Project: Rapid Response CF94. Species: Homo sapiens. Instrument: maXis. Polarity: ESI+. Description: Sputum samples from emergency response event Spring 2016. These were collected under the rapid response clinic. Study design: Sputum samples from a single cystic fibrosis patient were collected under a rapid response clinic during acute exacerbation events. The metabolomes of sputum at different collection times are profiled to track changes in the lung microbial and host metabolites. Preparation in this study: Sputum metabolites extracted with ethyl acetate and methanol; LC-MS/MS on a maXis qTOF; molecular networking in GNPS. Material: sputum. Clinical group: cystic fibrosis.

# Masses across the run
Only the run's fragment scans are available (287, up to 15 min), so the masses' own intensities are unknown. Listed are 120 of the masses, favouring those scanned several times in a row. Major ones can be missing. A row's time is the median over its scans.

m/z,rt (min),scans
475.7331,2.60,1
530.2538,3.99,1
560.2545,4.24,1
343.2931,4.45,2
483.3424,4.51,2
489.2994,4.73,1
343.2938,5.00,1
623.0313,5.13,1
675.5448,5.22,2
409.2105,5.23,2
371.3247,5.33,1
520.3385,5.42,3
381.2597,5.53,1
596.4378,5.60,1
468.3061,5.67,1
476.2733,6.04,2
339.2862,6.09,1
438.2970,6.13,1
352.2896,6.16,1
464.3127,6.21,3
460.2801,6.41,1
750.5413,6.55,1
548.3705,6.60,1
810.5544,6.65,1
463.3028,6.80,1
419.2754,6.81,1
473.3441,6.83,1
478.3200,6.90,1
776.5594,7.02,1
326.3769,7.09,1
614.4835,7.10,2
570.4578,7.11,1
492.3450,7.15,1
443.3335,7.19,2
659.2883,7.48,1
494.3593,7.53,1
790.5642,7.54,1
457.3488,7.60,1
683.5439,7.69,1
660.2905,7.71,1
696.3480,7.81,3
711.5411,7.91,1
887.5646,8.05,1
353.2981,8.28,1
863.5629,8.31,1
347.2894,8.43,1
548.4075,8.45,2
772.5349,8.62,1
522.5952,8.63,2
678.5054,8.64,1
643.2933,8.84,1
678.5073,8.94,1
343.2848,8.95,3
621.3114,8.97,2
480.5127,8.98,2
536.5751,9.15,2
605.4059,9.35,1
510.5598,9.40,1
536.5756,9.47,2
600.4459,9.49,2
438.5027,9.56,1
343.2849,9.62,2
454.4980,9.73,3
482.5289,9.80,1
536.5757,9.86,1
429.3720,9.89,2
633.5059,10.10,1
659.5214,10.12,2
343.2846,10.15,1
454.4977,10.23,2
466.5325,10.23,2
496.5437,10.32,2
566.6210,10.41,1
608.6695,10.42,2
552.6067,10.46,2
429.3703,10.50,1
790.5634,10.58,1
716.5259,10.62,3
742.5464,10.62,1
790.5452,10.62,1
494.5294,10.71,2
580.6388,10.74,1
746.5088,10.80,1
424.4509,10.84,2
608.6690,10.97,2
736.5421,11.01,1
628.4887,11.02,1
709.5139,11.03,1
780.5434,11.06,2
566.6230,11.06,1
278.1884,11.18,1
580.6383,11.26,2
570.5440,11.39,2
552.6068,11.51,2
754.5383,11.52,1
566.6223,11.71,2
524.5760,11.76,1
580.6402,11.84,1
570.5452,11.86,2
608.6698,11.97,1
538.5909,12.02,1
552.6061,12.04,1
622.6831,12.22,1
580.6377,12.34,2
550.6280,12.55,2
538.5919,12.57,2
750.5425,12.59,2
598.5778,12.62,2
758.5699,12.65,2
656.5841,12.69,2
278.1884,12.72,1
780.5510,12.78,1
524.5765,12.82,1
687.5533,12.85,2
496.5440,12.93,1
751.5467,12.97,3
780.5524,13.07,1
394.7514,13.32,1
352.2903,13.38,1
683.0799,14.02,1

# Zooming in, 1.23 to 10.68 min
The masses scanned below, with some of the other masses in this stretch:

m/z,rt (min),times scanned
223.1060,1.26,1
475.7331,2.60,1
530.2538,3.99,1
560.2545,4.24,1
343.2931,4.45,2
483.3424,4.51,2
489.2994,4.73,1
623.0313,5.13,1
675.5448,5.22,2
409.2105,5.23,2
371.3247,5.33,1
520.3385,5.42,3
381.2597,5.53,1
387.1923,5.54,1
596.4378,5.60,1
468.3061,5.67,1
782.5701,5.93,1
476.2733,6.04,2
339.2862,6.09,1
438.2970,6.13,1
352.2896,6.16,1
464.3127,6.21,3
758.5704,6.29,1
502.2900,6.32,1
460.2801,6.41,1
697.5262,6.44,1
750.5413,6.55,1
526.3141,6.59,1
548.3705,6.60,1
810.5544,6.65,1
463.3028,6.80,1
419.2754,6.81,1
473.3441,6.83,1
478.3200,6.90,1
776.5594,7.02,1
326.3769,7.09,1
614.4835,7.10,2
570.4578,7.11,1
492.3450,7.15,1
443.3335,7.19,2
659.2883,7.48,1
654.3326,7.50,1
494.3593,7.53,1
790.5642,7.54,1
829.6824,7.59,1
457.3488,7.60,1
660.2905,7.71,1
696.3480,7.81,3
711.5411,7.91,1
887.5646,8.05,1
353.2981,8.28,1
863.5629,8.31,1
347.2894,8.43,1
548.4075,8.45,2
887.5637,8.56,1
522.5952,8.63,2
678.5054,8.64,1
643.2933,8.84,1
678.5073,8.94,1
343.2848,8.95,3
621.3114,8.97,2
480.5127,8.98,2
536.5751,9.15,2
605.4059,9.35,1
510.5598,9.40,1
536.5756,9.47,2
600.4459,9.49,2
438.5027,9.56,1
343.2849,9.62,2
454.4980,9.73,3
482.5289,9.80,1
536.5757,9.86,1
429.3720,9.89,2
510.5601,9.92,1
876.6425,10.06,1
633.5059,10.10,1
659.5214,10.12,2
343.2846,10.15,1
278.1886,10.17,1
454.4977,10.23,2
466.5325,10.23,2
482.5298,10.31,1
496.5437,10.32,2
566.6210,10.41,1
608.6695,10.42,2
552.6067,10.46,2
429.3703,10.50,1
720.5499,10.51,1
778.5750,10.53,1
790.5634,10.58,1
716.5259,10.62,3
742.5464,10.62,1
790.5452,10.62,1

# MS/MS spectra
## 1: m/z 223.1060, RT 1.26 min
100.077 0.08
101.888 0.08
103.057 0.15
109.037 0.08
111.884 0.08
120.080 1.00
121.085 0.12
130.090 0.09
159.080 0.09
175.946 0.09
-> Ion C11H15N2O3+, likely [M+H]+ of C11H14N2O3; structure open. Estimated probability 0.82. Likely class: Carboxylic acids and derivatives.
Structure candidates for C11H14N2O3 [M+H]+, most likely first: Glycyl-phenylalanine, NCC(=O)NC(Cc1ccccc1)C(=O)O (0.24) | 2-(methylcarbamoylamino)-3-phenylpropanoic acid, CNC(=O)NC(Cc1ccccc1)C(=O)O (0.03) | other (0.73)
Peak formulas, by exact mass: 120.080 C8H10N+

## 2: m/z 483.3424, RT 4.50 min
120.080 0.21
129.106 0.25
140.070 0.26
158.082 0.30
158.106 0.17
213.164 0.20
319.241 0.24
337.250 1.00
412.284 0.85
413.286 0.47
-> Tentatively glycocholic acid, CC(CCC(=O)NCC(=O)O)C1CCC2C3C(O)CC4CC(O)CCC4(C)C3CC(O)C12C or a related isomer (C26H43NO6, [M+NH4]+).

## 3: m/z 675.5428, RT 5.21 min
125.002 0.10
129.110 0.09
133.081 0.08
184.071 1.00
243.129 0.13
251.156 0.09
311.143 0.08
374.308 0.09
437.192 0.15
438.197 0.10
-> Composition C37H76N2O6P+; not identified further. Some main peaks are unassigned, so the spectrum may be mixed.

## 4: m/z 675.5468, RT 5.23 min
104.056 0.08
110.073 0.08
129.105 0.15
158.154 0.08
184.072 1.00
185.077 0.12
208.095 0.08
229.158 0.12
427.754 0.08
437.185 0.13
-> Best ion formula, uncertain: C37H76N2O6P+.

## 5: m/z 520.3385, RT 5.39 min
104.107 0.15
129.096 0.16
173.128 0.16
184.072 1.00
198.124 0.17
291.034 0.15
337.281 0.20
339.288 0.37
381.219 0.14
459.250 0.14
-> Best ion formula, uncertain: C26H51NO7P+. This scan alone may not settle the call.

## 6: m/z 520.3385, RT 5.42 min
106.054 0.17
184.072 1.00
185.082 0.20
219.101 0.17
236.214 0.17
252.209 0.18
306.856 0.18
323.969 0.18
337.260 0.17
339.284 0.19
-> Best ion formula, uncertain: C26H51NO7P+.

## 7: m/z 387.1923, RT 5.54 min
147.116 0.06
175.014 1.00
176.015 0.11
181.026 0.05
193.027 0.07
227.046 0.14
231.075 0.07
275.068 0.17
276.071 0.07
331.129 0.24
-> Best ion formula, uncertain: C19H32O6P+.

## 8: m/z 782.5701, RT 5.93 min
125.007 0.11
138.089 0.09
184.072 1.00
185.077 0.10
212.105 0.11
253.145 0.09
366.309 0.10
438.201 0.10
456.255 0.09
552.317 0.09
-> Likely the lipid PC 36:4 (C44H80NO8P, [M+H]+). Estimated probability 0.74.
Peak formulas, by exact mass: 212.105 C7H19NO4P+ | 253.145 C14H21O4+

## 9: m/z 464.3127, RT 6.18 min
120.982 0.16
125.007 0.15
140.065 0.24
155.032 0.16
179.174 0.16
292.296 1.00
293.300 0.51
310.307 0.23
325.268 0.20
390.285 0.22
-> Best ion formula, uncertain: C23H47NO6P+. This scan alone may not settle the call.

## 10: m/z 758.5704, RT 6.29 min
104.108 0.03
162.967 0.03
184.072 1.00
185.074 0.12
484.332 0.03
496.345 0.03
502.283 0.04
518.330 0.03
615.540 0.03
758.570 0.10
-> Composition C42H81NO8P+; not identified further.

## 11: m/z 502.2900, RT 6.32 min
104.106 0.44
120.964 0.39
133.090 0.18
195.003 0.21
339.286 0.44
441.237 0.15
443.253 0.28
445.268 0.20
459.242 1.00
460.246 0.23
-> Composition C23H46NNaO7P+; not identified further. Estimated probability 0.97. Likely class: Glycerophospholipids.
Peak formulas, by exact mass: 104.106 C5H14NO+ | 195.003 C3H9NaO6P+ | 339.286 C19H40NaO3+ | 441.237 C21H39NaO6P+ (loss of C2H7NO) | 443.253 C21H41NaO6P+ (loss of C2H5NO) | 445.268 C21H43NaO6P+ (loss of C2H3NO)

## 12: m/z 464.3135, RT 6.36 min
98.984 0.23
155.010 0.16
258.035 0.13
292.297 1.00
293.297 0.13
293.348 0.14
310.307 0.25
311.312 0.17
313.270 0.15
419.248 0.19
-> Best ion formula, uncertain: C23H47NO6P+. This scan alone may not settle the call.

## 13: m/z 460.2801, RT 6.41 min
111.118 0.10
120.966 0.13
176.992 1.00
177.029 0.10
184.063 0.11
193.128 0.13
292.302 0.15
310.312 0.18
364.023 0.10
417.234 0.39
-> A weak lead: LPE O-16:1, C21H44NO6P, [M+Na]+. Estimated probability 0.50.
Peak formulas, by exact mass: 176.992 C3H7NaO5P+ | 177.029 C4H11NaO4P+ | 310.312 C20H40NO+

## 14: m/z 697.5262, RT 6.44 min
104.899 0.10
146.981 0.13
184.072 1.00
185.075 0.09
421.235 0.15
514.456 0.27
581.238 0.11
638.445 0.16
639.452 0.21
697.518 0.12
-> Best ion formula, uncertain: C39H74N2O6P+.

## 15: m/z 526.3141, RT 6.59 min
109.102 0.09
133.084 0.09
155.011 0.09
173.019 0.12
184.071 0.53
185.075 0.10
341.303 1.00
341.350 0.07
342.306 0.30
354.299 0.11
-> Composition C24H49NO9P+; not identified further.

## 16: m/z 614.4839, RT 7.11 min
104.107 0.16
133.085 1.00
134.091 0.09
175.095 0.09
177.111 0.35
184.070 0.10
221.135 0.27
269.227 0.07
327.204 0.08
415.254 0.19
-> Best ion formula, uncertain: C31H68NO10+. This scan alone may not settle the call. Estimated probability 0.72.
Structure candidates for C31H64O10 [M+NH4]+, most likely first: CCCCCCCCCCCCCOCCOCCOCCOCCOCCOCCOCCOCCOCCO (0.23) | CC(C)CCCCCCCCCCOCCOCCOCCOCCOCCOCCOCCOCCOCCO (0.04) | other (0.73)
Peak formulas, by exact mass: 133.085 C6H13O3+ | 269.227 C20H29+ | 415.254 C18H39O10+

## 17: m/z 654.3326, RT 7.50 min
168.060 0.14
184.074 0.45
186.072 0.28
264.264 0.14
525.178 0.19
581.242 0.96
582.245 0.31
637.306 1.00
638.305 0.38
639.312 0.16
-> Best ion formula, uncertain: C33H54NO8P2+. This spectrum alone may not be enough to confirm it. Estimated probability 0.61.
Peak formulas, by exact mass: 525.178 C25H35O8P2+ | 581.242 C29H43O8P2+ (loss of C4H11N) | 637.306 C33H51O8P2+ (loss of NH3)

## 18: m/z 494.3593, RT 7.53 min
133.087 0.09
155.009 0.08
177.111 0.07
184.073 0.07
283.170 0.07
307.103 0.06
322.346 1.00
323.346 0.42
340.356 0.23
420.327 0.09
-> Lipid LPE O-20:1 (C25H52NO6P, [M+H]+); chains and positions are not fixed. Estimated probability 0.91.
Peak formulas, by exact mass: 322.346 C22H44N+ | 340.356 C22H46NO+

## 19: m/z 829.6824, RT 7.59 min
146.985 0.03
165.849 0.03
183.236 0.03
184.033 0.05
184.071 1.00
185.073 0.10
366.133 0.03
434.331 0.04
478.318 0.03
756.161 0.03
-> Best ion formula, uncertain: C47H94N2O7P+.

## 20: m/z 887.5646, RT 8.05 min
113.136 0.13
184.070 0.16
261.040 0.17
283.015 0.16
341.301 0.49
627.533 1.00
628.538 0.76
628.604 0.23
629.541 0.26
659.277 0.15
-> Ion C47H84O13P+, likely [M+H]+ of C47H83O13P; structure open.

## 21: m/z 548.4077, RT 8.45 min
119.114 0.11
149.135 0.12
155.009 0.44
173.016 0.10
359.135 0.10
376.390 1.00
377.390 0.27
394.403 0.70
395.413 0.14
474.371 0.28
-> Best ion formula, uncertain: C29H59NO6P+. This scan alone may not settle the call. Estimated probability 0.80.
Peak formulas, by exact mass: 155.009 C3H8O5P+ | 394.403 C26H52NO+ | 474.371 C26H53NO4P+ (loss of C3H6O2)

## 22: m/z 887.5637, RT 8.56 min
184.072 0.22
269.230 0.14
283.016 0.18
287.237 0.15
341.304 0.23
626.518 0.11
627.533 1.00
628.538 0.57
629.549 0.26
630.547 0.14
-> Likely the lipid PI 38:4 (C47H83O13P, [M+H]+). Estimated probability 0.74.
Peak formulas, by exact mass: 283.016 C15H8O4P+ | 287.237 C20H31O+ | 341.304 C21H41O3+ | 627.533 C41H71O4+ | 629.549 C41H73O4+

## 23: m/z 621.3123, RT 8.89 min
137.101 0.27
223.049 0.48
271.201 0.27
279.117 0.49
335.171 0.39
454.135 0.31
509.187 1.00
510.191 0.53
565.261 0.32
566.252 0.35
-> Composition C33H51O7P2+; not identified further. This scan alone may not settle the call.

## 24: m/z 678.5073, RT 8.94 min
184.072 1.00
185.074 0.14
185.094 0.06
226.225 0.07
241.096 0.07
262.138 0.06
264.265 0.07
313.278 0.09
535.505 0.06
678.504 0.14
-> Composition C36H73NO8P+; not identified further.

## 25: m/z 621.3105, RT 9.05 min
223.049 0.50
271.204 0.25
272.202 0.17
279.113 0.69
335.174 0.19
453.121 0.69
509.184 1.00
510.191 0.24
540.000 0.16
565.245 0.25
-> Ion C33H51O7P2+, likely [M+H]+ of C33H50O7P2; structure open. Estimated probability 0.95.
Structure candidates for C33H50O7P2 [M+H]+, most likely first: CC(C)(C)c1ccc(OP2OCC3(CO2)COP(=O)(Oc2ccc(C(C)(C)C)cc2C(C)(C)C)OC3)c(C(C)(C)C)c1 (0.45) | other (0.55)
Peak formulas, by exact mass: 223.049 C4H17O6P2+ | 271.204 C19H27O+ | 279.113 C8H25O6P2+ | 335.174 C12H33O6P2+ | 453.121 C21H27O7P2+ | 509.184 C25H35O7P2+ | 510.191 C25H36O7P2+•

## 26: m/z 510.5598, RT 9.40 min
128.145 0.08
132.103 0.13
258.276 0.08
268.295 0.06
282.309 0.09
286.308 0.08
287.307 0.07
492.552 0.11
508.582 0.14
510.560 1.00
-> Best ion formula, uncertain: C34H72NO+. This spectrum alone may not be enough to confirm it.

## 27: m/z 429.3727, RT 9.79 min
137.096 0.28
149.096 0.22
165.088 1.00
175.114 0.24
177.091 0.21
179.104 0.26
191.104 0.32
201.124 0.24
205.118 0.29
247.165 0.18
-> Best ion formula, uncertain: C29H49O2+. Some main peaks are unassigned, so the spectrum may be mixed.

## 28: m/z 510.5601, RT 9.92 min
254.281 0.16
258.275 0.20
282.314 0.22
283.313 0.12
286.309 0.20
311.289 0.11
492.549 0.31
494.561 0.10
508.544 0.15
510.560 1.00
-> Best ion formula, uncertain: C34H72NO+.

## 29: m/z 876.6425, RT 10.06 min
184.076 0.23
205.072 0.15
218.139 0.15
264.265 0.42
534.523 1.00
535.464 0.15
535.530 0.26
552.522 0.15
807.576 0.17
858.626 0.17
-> Likely the lipid Hex2Cer 35:1;O2 (C47H89NO13, [M+H]+).

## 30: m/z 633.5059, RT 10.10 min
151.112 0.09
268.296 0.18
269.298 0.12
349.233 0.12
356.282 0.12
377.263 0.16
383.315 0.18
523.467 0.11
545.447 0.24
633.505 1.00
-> Best ion formula, uncertain: C37H70NaO6+.

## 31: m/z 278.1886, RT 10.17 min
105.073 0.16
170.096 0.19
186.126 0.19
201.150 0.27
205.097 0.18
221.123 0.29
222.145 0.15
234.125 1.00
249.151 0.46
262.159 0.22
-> Best ion formula, uncertain: C20H24N+. Some main peaks are unassigned, so the spectrum may be mixed.

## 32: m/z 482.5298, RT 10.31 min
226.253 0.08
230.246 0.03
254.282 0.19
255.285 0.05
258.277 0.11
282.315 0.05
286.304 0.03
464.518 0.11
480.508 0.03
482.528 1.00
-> Ion C32H68NO+, likely [M+H]+ of C32H67NO; structure open.

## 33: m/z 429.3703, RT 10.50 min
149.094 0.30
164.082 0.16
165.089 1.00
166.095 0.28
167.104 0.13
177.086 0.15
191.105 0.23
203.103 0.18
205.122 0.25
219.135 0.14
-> Best ion formula, uncertain: C29H49O2+. Some main peaks are unassigned, so the spectrum may be mixed.

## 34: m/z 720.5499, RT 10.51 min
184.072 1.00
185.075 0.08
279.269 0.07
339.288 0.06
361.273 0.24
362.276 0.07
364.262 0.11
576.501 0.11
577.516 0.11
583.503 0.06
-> Likely the lipid PC 31:0 (C39H78NO8P, [M+H]+). Estimated probability 0.89.
Peak formulas, by exact mass: 279.269 C19H35O+ | 339.288 C21H39O3+ | 361.273 C23H37O3+ | 576.501 C36H66NO4+

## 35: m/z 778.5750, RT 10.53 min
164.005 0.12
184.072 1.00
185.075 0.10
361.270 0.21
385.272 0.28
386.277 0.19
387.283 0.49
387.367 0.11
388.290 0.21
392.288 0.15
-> Best ion formula, uncertain: C45H81NO7P+.

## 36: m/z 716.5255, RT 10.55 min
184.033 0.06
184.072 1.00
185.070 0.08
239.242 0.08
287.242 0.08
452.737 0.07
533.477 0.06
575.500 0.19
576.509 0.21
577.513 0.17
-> Composition C39H75NO8P+; not identified further.

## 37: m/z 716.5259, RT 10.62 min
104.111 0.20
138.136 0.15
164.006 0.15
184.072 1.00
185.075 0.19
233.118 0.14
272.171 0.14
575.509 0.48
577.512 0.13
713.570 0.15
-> Best ion formula, uncertain: C39H75NO8P+.

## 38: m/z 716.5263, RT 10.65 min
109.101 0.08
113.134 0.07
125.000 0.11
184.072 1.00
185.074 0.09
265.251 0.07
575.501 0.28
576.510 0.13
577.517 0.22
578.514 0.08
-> Best ion formula, uncertain: C39H75NO8P+. Estimated probability 0.81.
Peak formulas, by exact mass: 109.101 C8H13+ | 125.000 C2H6O4P+ | 265.251 C18H33O+ | 575.501 C37H67O4+ | 576.510 C33H71NO4P+ | 577.517 C37H69O4+ | 578.514 C36H68NO4+

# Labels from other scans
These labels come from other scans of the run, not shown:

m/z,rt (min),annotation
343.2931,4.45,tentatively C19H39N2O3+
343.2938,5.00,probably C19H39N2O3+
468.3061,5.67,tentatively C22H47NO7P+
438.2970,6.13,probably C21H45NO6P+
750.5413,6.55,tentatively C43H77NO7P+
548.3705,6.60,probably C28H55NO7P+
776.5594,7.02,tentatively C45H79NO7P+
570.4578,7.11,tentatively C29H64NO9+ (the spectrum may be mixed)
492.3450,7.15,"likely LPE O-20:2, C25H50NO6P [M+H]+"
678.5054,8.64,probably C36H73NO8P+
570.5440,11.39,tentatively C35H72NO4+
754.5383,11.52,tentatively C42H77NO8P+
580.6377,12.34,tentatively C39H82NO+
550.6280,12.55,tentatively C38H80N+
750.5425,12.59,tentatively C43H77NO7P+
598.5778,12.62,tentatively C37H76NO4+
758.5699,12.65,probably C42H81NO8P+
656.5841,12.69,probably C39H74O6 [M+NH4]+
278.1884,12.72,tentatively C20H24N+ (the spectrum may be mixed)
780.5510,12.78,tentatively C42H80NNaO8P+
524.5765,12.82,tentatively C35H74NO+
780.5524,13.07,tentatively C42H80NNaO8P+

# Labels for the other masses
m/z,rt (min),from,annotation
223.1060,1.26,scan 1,probably C11H14N2O3 [M+H]+
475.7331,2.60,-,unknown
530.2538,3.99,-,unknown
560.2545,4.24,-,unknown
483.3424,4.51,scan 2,"tentatively glycocholic acid or an isomer, C26H43NO6 [M+NH4]+"
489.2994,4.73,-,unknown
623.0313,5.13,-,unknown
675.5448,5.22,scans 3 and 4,probably C37H76N2O6P+ (the spectrum may be mixed)
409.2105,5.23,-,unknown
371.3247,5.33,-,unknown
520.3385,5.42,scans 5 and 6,tentatively C26H51NO7P+
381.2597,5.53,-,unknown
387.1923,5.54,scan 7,tentatively C19H32O6P+
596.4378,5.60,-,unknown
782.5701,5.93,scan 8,"likely PC 36:4, C44H80NO8P [M+H]+"
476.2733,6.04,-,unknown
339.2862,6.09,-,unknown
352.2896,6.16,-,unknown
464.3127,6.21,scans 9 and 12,tentatively C23H47NO6P+
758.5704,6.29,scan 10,probably C42H81NO8P+
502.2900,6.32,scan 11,C23H46NNaO7P+
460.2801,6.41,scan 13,"tentatively LPE O-16:1, C21H44NO6P [M+Na]+"
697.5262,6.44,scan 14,tentatively C39H74N2O6P+
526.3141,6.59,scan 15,probably C24H49NO9P+
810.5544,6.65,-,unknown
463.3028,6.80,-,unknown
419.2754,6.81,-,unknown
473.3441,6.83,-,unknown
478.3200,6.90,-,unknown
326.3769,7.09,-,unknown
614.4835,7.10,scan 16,tentatively C31H68NO10+
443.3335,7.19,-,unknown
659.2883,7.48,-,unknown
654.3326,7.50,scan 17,tentatively C33H54NO8P2+
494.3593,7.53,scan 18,"LPE O-20:1, C25H52NO6P [M+H]+"
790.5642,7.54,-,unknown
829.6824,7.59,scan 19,tentatively C47H94N2O7P+
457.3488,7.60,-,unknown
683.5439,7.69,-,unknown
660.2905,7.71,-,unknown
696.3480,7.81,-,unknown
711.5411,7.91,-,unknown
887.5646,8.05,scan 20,probably C47H83O13P [M+H]+
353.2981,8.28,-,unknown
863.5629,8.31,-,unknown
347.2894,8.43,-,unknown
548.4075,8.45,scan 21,tentatively C29H59NO6P+
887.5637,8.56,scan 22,"likely PI 38:4, C47H83O13P [M+H]+"
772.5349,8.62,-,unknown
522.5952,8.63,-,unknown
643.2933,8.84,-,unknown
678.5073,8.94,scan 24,probably C36H73NO8P+
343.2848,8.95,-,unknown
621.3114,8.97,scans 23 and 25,probably C33H50O7P2 [M+H]+
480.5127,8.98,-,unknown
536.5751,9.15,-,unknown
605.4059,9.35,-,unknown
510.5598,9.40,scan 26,tentatively C34H72NO+
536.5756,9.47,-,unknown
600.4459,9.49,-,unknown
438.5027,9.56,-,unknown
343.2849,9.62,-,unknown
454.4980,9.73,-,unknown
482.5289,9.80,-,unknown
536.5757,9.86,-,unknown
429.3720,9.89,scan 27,tentatively C29H49O2+ (the spectrum may be mixed)
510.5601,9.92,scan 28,tentatively C34H72NO+
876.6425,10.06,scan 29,"likely Hex2Cer 35:1;O2, C47H89NO13 [M+H]+"
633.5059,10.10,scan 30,tentatively C37H70NaO6+
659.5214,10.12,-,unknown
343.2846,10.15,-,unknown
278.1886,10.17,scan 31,tentatively C20H24N+ (the spectrum may be mixed)
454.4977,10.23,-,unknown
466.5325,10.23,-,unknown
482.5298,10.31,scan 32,probably C32H67NO [M+H]+
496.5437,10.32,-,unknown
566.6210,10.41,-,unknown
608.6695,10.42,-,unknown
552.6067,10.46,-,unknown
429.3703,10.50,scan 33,tentatively C29H49O2+ (the spectrum may be mixed)
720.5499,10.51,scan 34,"likely PC 31:0, C39H78NO8P [M+H]+"
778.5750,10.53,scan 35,tentatively C45H81NO7P+
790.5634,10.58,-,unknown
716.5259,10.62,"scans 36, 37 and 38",probably C39H75NO8P+
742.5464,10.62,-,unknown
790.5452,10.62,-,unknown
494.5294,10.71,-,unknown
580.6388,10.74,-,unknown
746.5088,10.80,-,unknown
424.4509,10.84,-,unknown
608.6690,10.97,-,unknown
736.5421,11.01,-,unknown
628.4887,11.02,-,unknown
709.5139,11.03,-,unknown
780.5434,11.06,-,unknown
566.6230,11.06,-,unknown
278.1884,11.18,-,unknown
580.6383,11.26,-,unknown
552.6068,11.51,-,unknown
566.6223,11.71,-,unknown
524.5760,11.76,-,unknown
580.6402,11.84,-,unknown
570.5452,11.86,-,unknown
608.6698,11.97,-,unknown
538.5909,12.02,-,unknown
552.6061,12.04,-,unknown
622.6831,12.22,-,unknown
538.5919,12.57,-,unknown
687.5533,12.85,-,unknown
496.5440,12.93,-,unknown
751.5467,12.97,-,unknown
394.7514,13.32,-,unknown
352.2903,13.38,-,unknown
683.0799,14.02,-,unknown